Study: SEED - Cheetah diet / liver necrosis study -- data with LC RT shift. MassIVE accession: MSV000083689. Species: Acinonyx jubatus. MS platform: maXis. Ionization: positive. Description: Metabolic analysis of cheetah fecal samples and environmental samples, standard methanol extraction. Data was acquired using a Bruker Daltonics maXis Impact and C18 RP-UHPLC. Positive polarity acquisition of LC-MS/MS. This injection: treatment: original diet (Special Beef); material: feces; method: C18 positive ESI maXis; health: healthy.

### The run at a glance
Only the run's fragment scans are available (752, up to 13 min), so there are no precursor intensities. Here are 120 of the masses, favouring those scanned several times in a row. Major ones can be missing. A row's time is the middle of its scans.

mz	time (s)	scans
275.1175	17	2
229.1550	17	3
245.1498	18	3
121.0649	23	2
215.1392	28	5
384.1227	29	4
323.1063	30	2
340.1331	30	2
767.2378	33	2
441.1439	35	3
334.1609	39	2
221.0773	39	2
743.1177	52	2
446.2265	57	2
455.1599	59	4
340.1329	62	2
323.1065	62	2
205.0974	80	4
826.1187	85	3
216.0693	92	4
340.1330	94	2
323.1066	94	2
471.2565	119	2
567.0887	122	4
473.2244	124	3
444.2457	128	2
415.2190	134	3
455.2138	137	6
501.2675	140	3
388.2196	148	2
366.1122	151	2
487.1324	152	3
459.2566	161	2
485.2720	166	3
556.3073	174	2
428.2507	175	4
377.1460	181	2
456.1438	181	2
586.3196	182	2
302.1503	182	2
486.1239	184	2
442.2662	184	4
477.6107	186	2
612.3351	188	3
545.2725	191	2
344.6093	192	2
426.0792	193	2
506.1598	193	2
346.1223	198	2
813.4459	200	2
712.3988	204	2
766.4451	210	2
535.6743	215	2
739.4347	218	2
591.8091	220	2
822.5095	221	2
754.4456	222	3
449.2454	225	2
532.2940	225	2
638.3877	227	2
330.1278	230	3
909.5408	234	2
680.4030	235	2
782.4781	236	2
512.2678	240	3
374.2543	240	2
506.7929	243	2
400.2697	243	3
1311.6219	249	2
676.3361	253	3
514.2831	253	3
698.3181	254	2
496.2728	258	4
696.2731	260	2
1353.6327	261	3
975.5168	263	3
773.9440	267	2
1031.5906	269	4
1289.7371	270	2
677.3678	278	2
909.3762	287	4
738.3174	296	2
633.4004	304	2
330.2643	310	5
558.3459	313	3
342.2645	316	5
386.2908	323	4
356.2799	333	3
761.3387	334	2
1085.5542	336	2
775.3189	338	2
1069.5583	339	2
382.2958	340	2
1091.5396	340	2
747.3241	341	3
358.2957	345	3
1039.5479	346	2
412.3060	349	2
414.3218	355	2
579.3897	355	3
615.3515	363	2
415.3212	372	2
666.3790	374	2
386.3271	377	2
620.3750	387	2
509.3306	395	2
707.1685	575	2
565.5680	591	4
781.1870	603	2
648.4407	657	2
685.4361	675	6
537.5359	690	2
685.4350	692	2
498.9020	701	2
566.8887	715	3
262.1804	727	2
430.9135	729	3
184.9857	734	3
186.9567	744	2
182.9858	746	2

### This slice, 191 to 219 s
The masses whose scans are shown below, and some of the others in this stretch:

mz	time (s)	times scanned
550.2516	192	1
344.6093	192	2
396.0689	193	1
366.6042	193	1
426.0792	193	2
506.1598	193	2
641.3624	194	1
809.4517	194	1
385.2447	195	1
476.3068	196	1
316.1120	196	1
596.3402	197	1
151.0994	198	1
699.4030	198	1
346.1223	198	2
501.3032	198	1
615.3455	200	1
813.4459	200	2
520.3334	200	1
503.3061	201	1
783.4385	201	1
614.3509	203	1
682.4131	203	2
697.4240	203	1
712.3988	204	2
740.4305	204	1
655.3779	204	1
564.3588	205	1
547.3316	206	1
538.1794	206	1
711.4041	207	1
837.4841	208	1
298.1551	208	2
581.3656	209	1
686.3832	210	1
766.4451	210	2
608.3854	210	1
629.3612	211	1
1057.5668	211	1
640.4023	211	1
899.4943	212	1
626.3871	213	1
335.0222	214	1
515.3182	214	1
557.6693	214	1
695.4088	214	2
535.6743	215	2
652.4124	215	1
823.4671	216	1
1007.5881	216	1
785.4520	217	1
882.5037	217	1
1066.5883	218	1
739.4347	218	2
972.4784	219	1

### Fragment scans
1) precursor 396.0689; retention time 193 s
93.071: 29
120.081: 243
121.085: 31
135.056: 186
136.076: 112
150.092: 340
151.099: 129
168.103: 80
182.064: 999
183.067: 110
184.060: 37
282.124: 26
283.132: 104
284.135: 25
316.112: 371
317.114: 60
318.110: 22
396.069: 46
Ion C16H18N3O5S2+, likely [M+H]+ of C16H17N3O5S2; structure open. Confidence 0.97.
Ranked candidates for C16H17N3O5S2 [M+H]+:
- 0.22 COc1c(C)cnc(CSc2nc3ccc(OS(=O)(=O)O)cc3[nH]2)c1C (in silico)
- 0.78 something else
Annotated peaks:
- 120.081 C8H10N+
- 135.056 C7H7N2O+
- 136.076 C8H10NO+
- 150.092 C9H12NO+
- 151.099 C9H13NO+•
- 168.103 C9H14NO2+
- 182.064 C9H12NOS+
- 283.132 C16H17N3O2+•
- 316.112 C16H18N3O2S+ (SO3 lost)
- 396.069 C16H18N3O5S2+ (precursor)

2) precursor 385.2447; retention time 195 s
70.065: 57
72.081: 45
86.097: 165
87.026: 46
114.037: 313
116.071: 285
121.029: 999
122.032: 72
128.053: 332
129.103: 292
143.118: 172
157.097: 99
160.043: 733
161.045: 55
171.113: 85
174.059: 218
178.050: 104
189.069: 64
Ion C18H33N4O5+, likely [M+H]+ of C18H32N4O5; structure open. Confidence 0.91.
Annotated peaks:
- 70.065 C4H8N+
- 72.081 C4H10N+
- 86.097 C5H12N+
- 116.071 C5H10NO2+
- 121.029 C7H5O2+
- 129.103 C6H13N2O+
- 143.118 C7H15N2O+
- 157.097 C7H13N2O2+
- 171.113 C8H15N2O2+
- 178.050 C9H8NO3+

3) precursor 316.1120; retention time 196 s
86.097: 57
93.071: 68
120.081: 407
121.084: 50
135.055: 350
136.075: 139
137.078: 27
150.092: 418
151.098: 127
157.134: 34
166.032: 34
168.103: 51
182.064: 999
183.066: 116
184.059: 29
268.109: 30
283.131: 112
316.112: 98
Ion formula C16H18N3O2S+; adduct and structure open. Confidence 1.00. Likely class: Benzimidazoles.
Annotated peaks:
- 86.097 C5H12N+
- 120.081 C8H10N+
- 135.055 C7H7N2O+
- 136.075 C8H10NO+
- 150.092 C9H12NO+
- 168.103 C9H14NO2+
- 182.064 C9H12NOS+
- 316.112 C16H18N3O2S+ (precursor)

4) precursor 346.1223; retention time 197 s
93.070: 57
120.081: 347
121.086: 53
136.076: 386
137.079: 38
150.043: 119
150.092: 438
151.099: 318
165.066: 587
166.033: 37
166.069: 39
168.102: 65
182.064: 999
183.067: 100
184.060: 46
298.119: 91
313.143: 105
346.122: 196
Ion formula C17H20N3O3S+; adduct and structure open. Confidence 1.00. Likely class: Benzimidazoles.
Annotated peaks:
- 93.070 C7H9+
- 120.081 C8H10N+
- 136.076 C8H10NO+
- 150.043 C7H6N2O2+•
- 150.092 C9H12NO+
- 151.099 C9H13NO+•
- 165.066 C8H9N2O2+
- 168.102 C9H14NO2+
- 182.064 C9H12NOS+
- 298.119 C16H16N3O3+ (CH4S lost)
- 313.143 C17H19N3O3+•
- 346.122 C17H20N3O3S+ (precursor)

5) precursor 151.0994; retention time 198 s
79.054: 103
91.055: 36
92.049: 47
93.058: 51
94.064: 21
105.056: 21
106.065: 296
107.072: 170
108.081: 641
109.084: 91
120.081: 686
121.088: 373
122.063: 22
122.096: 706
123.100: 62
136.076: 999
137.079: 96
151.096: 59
Mass differences fit CH2O to 121.088. Low-mass fragments fit 136.076 C8H10NO+, 122.096 C8H12N+, 120.081 C8H10N+, 108.081 C7H10N+, 106.065 C7H8N+, 79.054 C6H7+. Possible markers: 136.076 (tyrosine immonium), 120.081 (phenylalanine immonium). No confident formula. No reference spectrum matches.

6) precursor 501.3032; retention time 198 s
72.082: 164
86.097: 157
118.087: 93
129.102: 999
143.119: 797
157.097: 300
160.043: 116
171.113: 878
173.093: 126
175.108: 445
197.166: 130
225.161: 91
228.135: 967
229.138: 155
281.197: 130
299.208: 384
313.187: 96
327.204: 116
Ion C22H41N6O7+, likely [M+H]+ of C22H40N6O7; structure open. Confidence 0.93.
Annotated peaks:
- 86.097 C5H12N+
- 118.087 C5H12NO2+
- 129.102 C6H13N2O+
- 143.119 C7H15N2O+
- 157.097 C7H13N2O2+
- 171.113 C8H15N2O2+
- 173.093 C7H13N2O3+
- 175.108 C7H15N2O3+
- 225.161 C12H21N2O2+
- 228.135 C10H18N3O3+
- 299.208 C14H27N4O3+
- 313.187 C14H25N4O4+
- 327.204 C17H29NO5+•

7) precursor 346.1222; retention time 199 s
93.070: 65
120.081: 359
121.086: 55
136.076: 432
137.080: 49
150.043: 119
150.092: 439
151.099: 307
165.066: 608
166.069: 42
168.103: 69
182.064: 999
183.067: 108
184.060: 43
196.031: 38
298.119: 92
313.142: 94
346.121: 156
Ion formula C17H20N3O3S+; adduct and structure open. Confidence 1.00. Likely class: Benzimidazoles.
Annotated peaks:
- 93.070 C7H9+
- 120.081 C8H10N+
- 136.076 C8H10NO+
- 150.043 C7H6N2O2+•
- 150.092 C9H12NO+
- 151.099 C9H13NO+•
- 165.066 C8H9N2O2+
- 168.103 C9H14NO2+
- 182.064 C9H12NOS+
- 298.119 C16H16N3O3+ (CH4S lost)
- 346.121 C17H20N3O3S+ (precursor)

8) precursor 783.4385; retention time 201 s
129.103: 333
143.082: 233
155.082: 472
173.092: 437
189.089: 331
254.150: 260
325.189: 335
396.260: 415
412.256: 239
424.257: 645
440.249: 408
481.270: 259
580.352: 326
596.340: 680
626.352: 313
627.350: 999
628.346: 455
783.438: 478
Low-mass fragments fit 155.082 C7H11N2O2+, 143.082 C6H11N2O2+. No confident formula. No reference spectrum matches.

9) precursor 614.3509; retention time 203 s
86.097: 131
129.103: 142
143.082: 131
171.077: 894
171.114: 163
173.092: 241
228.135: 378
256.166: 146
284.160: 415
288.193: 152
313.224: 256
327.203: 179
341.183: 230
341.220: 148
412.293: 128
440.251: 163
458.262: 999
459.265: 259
Ion formula probably C27H48N7O9+. Another ion of the same compound would help confirm this. Confidence 0.52.
Annotated peaks:
- 86.097 C5H12N+
- 129.103 C6H13N2O+
- 143.082 C6H11N2O2+
- 171.077 C7H11N2O3+
- 171.114 C8H15N2O2+
- 173.092 C7H13N2O3+
- 228.135 C10H18N3O3+
- 256.166 C12H22N3O3+
- 284.160 C13H22N3O4+
- 313.224 C15H29N4O3+
- 327.203 C15H27N4O4+
- 341.183 C15H25N4O5+
- 412.293 C20H38N5O4+
- 440.251 C20H34N5O6+
- 458.262 C20H36N5O7+

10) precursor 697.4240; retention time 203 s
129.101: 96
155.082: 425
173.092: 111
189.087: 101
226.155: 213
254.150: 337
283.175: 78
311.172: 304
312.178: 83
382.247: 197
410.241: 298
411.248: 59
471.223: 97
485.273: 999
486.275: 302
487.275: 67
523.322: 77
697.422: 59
Low-mass fragments fit 173.092 C7H13N2O3+, 155.082 C7H11N2O2+. No confident formula. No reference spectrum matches.

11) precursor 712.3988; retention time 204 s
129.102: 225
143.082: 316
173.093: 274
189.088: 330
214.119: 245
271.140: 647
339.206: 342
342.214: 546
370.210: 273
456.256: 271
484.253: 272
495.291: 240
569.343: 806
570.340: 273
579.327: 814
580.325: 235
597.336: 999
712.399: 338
Low-mass fragments fit 173.093 C7H13N2O3+, 143.082 C6H11N2O2+, 129.102 C6H13N2O+. No confident formula. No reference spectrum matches.

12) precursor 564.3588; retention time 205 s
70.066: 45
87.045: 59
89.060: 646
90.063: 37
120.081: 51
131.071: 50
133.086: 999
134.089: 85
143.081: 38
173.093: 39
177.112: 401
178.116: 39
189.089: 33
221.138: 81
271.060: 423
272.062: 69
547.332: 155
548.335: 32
[M+NH4]+ of C24H50O13, probably dodecaethylene glycol, OCCOCCOCCOCCOCCOCCOCCOCCOCCOCCOCCOCCO. Confidence 0.72. Likely class: Organooxygen compounds.
Ranked candidates for C24H50O13 [M+NH4]+:
- 0.72 dodecaethylene glycol, OCCOCCOCCOCCOCCOCCOCCOCCOCCOCCOCCOCCO
- 0.28 something else
Annotated peaks:
- 87.045 C4H7O2+
- 89.060 C4H9O2+ from *CCOCCO
- 131.071 C6H11O3+
- 133.086 C6H13O3+ from *CCOCCOCCO
- 177.112 C8H17O4+ from *CCOCCOCCOCCO
- 221.138 C10H21O5+ from *CCOCCOCCOCCOCCO
- 547.332 C24H51O13+ (NH3 lost)

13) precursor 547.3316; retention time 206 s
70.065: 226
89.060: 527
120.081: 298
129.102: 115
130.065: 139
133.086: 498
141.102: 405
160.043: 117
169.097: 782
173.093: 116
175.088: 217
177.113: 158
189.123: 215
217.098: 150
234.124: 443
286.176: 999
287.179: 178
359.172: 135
Appears at about the same time as scan 12, and together they fit one molecule, C24H50O13, as [M+NH4]+ there and [M+H]+ here. Without that clue: Low-mass fragments fit 173.093 C7H13N2O3+, 169.097 C8H13N2O2+, 133.086 C6H13O3+, 130.065 C9H8N+, 129.102 C6H13N2O+, 120.081 C8H10N+, 89.060 C4H9O2+, 70.065 C4H8N+. Possible markers: 133.086 (polyethylene glycol unit), 120.081 (phenylalanine immonium), 89.060 (polyethylene glycol unit). No confident formula. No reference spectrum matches.

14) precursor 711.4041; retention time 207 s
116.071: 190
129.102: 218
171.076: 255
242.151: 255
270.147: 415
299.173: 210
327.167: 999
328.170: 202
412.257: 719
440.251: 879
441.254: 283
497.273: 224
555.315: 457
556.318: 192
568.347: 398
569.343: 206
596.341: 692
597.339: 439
Low-mass fragments fit 171.076 C7H11N2O3+, 129.102 C6H13N2O+, 116.071 C5H10NO2+. No confident formula. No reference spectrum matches.

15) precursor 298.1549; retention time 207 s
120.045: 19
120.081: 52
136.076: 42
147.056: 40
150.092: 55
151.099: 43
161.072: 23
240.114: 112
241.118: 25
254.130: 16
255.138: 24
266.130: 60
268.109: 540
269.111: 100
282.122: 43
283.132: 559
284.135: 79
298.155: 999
[M+H]+ of C17H19N3O2; best candidate, uncertain: COc1ccc2nc(Cc3ncc(C)c(OC)c3C)[nH]c2c1. Confidence 0.52.
Ranked candidates for C17H19N3O2 [M+H]+:
- 0.52 COc1ccc2nc(Cc3ncc(C)c(OC)c3C)[nH]c2c1
- 0.16 C=C1C(C)=C(OC)C(C)=CN1c1nc2ccc(OC)cc2[nH]1
- 0.04 COc1ccc2c(c1)=NC(C)(c1ncc(C)c(OC)c1C)N=2
- 0.28 something else
Annotated peaks:
- 120.081 C8H10N+
- 136.076 C8H10NO+
- 147.056 C8H7N2O+
- 150.092 C9H12NO+
- 161.072 C9H9N2O+
- 240.114 C14H14N3O+ (C3H6O lost)
- 266.130 C16H16N3O+ (CH4O lost)
- 268.109 C15H14N3O2+ (C2H6 lost)
- 283.132 C16H17N3O2+•
- 298.155 C17H20N3O2+ (precursor)

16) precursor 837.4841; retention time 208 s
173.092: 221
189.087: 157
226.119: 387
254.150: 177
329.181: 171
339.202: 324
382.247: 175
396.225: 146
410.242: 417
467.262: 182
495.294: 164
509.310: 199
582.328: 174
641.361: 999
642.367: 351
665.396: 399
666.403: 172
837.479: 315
Ion C38H65N10O11+, likely [M+H]+ of C38H64N10O11; structure open. Confidence 0.85. Likely class: Polypeptides. This scan alone may not settle the call.
Ranked candidates for C38H64N10O11 [M+H]+:
- 0.37 CC(C)C(N)C(=O)N1CCCC1C(=O)NCC(=O)NC(C(=O)NCC(=O)NC(C(=O)N1CCCC1C(=O)NCC(=O)NC(C(=O)NCC(=O)O)C(C)C)C(C)C)C(C)C
- 0.63 something else
Annotated peaks:
- 173.092 C7H13N2O3+
- 189.087 C7H13N2O4+
- 226.119 C10H16N3O3+
- 254.150 C12H20N3O3+
- 382.247 C19H28N9+
- 665.396 C26H53N10O10+
- 837.479 C38H65N10O11+ (precursor)

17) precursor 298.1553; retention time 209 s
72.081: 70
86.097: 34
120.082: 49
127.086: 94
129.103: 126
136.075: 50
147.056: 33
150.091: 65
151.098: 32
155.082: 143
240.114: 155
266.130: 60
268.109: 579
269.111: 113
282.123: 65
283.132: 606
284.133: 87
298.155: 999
Ion C17H20N3O2+, likely [M+H]+ of C17H19N3O2; structure open. Confidence 0.93.
Ranked candidates for C17H19N3O2 [M+H]+:
- 0.52 COc1ccc2nc(Cc3ncc(C)c(OC)c3C)[nH]c2c1
- 0.16 C=C1C(C)=C(OC)C(C)=CN1c1nc2ccc(OC)cc2[nH]1
- 0.04 COc1ccc2c(c1)=NC(C)(c1ncc(C)c(OC)c1C)N=2
- 0.28 something else
Annotated peaks:
- 72.081 C4H10N+
- 86.097 C5H12N+
- 120.082 C8H10N+
- 127.086 C6H11N2O+
- 129.103 C6H13N2O+
- 136.075 C8H10NO+
- 147.056 C8H7N2O+
- 150.091 C9H12NO+
- 155.082 C7H11N2O2+
- 240.114 C14H14N3O+ (C3H6O lost)
- 266.130 C16H16N3O+ (CH4O lost)
- 268.109 C15H14N3O2+ (C2H6 lost)
- 283.132 C16H17N3O2+•
- 298.155 C17H20N3O2+ (precursor)

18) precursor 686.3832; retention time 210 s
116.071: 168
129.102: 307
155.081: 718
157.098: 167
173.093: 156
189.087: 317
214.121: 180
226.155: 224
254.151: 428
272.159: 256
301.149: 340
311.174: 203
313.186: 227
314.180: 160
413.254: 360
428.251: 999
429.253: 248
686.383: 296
Low-mass fragments fit 129.102 C6H13N2O+, 116.071 C5H10NO2+. No confident formula. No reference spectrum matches.

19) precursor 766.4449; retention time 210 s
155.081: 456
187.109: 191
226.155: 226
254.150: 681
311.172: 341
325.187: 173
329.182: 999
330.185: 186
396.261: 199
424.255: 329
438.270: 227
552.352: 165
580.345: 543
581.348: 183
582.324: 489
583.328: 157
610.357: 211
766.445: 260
Low-mass fragments fit 155.081 C7H11N2O2+. No confident formula. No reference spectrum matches.

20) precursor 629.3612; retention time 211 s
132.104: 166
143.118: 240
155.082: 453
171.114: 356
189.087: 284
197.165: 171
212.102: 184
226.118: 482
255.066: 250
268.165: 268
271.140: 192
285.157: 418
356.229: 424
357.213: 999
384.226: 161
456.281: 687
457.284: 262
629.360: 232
Low-mass fragments fit 171.114 C8H15N2O2+, 155.082 C7H11N2O2+, 143.118 C7H15N2O+. No confident formula. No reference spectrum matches.

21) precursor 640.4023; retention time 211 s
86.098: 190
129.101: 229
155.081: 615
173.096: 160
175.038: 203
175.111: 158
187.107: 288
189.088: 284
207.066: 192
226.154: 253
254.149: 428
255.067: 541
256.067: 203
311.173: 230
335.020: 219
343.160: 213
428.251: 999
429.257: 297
No confident formula. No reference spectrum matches.

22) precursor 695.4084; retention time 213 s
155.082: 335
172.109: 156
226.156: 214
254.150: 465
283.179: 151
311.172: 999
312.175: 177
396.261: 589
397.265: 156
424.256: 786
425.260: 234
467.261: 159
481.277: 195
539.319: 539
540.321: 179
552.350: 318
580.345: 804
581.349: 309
Ion formula probably C32H55N8O9+. Confidence 0.51.
Annotated peaks:
- 155.082 C7H11N2O2+
- 172.109 C7H14N3O2+
- 226.156 C11H20N3O2+
- 254.150 C12H20N3O3+
- 311.172 C14H23N4O4+
- 467.261 C21H35N6O6+
- 481.277 C22H37N6O6+
- 539.319 C25H43N6O7+
- 552.350 C26H46N7O6+
- 580.345 C27H46N7O7+

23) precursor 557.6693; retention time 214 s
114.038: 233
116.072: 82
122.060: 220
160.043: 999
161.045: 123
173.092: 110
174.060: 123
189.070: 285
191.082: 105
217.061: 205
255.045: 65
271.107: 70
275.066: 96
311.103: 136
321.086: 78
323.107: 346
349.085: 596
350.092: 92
Low-mass fragments fit 173.092 C7H13N2O3+, 122.060 C7H8NO+. No confident formula. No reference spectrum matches.

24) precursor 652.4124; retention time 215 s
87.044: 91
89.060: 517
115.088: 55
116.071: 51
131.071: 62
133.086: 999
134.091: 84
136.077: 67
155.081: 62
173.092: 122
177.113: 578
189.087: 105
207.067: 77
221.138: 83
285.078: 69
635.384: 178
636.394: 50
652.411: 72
[M+NH4]+ of C28H58O15, probably HO-PEG14-OH, OCCOCCOCCOCCOCCOCCOCCOCCOCCOCCOCCOCCOCCOCCO. Confidence 0.82. Likely class: Organooxygen compounds.
Ranked candidates for C28H58O15 [M+NH4]+:
- 0.82 HO-PEG14-OH, OCCOCCOCCOCCOCCOCCOCCOCCOCCOCCOCCOCCOCCOCCO
- 0.18 something else
Annotated peaks:
- 87.044 C4H7O2+
- 89.060 C4H9O2+ from *CCOCCO
- 131.071 C6H11O3+
- 133.086 C6H13O3+ from *CCOCCOCCO
- 177.113 C8H17O4+ from *CCOCCOCCOCCO
- 635.384 C28H59O15+ (NH3 lost)
- 652.411 C28H62NO15+ (precursor)

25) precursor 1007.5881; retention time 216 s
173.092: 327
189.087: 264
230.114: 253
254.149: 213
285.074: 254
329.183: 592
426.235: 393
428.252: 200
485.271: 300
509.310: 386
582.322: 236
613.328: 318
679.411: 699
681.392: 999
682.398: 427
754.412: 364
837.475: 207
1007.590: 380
Low-mass fragments fit 173.092 C7H13N2O3+. No confident formula. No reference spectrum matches.

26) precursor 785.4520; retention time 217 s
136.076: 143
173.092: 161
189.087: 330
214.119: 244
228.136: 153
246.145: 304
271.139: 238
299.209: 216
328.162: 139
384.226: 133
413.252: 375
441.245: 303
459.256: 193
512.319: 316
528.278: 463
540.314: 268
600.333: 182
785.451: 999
Low-mass fragments fit 173.092 C7H13N2O3+, 136.076 C8H10NO+. Possible markers: 136.076 (tyrosine immonium). No confident formula. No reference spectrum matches.

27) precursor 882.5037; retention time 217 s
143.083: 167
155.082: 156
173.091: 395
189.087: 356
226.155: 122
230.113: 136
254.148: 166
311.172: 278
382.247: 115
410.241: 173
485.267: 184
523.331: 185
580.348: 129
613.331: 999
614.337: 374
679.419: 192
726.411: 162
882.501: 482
Low-mass fragments fit 155.082 C7H11N2O2+. No confident formula. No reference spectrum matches.

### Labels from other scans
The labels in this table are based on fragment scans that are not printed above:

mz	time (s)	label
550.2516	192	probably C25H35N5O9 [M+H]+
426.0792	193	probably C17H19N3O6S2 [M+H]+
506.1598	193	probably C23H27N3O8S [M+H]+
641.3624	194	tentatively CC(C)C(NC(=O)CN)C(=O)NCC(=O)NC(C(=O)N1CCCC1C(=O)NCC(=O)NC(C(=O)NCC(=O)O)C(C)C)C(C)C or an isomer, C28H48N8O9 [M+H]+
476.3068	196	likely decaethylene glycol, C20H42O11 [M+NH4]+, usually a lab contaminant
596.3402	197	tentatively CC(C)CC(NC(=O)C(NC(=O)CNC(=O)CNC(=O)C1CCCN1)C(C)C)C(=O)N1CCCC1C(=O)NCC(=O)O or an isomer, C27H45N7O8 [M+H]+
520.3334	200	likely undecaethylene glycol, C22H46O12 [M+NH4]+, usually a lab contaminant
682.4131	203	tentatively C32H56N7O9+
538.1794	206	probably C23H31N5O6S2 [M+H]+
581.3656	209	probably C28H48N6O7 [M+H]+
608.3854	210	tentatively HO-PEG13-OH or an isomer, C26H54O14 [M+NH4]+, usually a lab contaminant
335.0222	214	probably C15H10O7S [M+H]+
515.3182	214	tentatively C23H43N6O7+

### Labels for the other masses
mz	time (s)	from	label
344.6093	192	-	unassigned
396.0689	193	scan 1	probably C16H17N3O5S2 [M+H]+
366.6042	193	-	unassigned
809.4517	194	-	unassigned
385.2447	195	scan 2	probably C18H32N4O5 [M+H]+
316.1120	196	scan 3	C16H18N3O2S+
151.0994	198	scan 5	unassigned
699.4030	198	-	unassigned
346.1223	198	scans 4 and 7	C17H20N3O3S+
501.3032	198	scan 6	probably C22H40N6O7 [M+H]+
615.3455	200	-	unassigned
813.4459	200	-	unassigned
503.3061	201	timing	probably [M+H]+ of the molecule that gives 520.3334 (likely undecaethylene glycol), usually a lab contaminant
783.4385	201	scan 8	unassigned
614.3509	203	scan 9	tentatively C27H48N7O9+
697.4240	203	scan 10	unassigned
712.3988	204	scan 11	unassigned
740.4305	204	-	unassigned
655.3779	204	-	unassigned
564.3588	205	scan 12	likely dodecaethylene glycol, C24H50O13 [M+NH4]+, usually a lab contaminant
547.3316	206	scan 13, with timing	probably [M+H]+ of the molecule that gives 564.3588 (likely dodecaethylene glycol), usually a lab contaminant
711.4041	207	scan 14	unassigned
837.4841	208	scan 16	probably C38H64N10O11 [M+H]+
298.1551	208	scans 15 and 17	tentatively COc1ccc2nc(Cc3ncc(C)c(OC)c3C)[nH]c2c1, C17H19N3O2 [M+H]+
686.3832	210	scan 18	unassigned
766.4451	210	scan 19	unassigned
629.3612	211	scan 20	unassigned
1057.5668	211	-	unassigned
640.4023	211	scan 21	unassigned
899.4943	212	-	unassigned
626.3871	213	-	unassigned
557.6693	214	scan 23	unassigned
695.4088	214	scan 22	tentatively C32H55N8O9+
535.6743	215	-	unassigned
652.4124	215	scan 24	likely HO-PEG14-OH, C28H58O15 [M+NH4]+, usually a lab contaminant
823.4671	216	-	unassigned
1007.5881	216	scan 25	unassigned
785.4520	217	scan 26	unassigned
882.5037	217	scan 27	unassigned
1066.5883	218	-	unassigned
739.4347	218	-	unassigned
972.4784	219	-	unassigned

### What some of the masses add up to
- At 200 s, 2 masses probably come from one molecule, likely undecaethylene glycol (C22H46O12), usually a lab contaminant: 520.3334 [M+NH4]+ and 503.3061 [M+H]+.
- At 205 s, 2 masses probably come from one molecule, likely dodecaethylene glycol (C24H50O13), usually a lab contaminant: 564.3588 [M+NH4]+ and 547.3316 [M+H]+.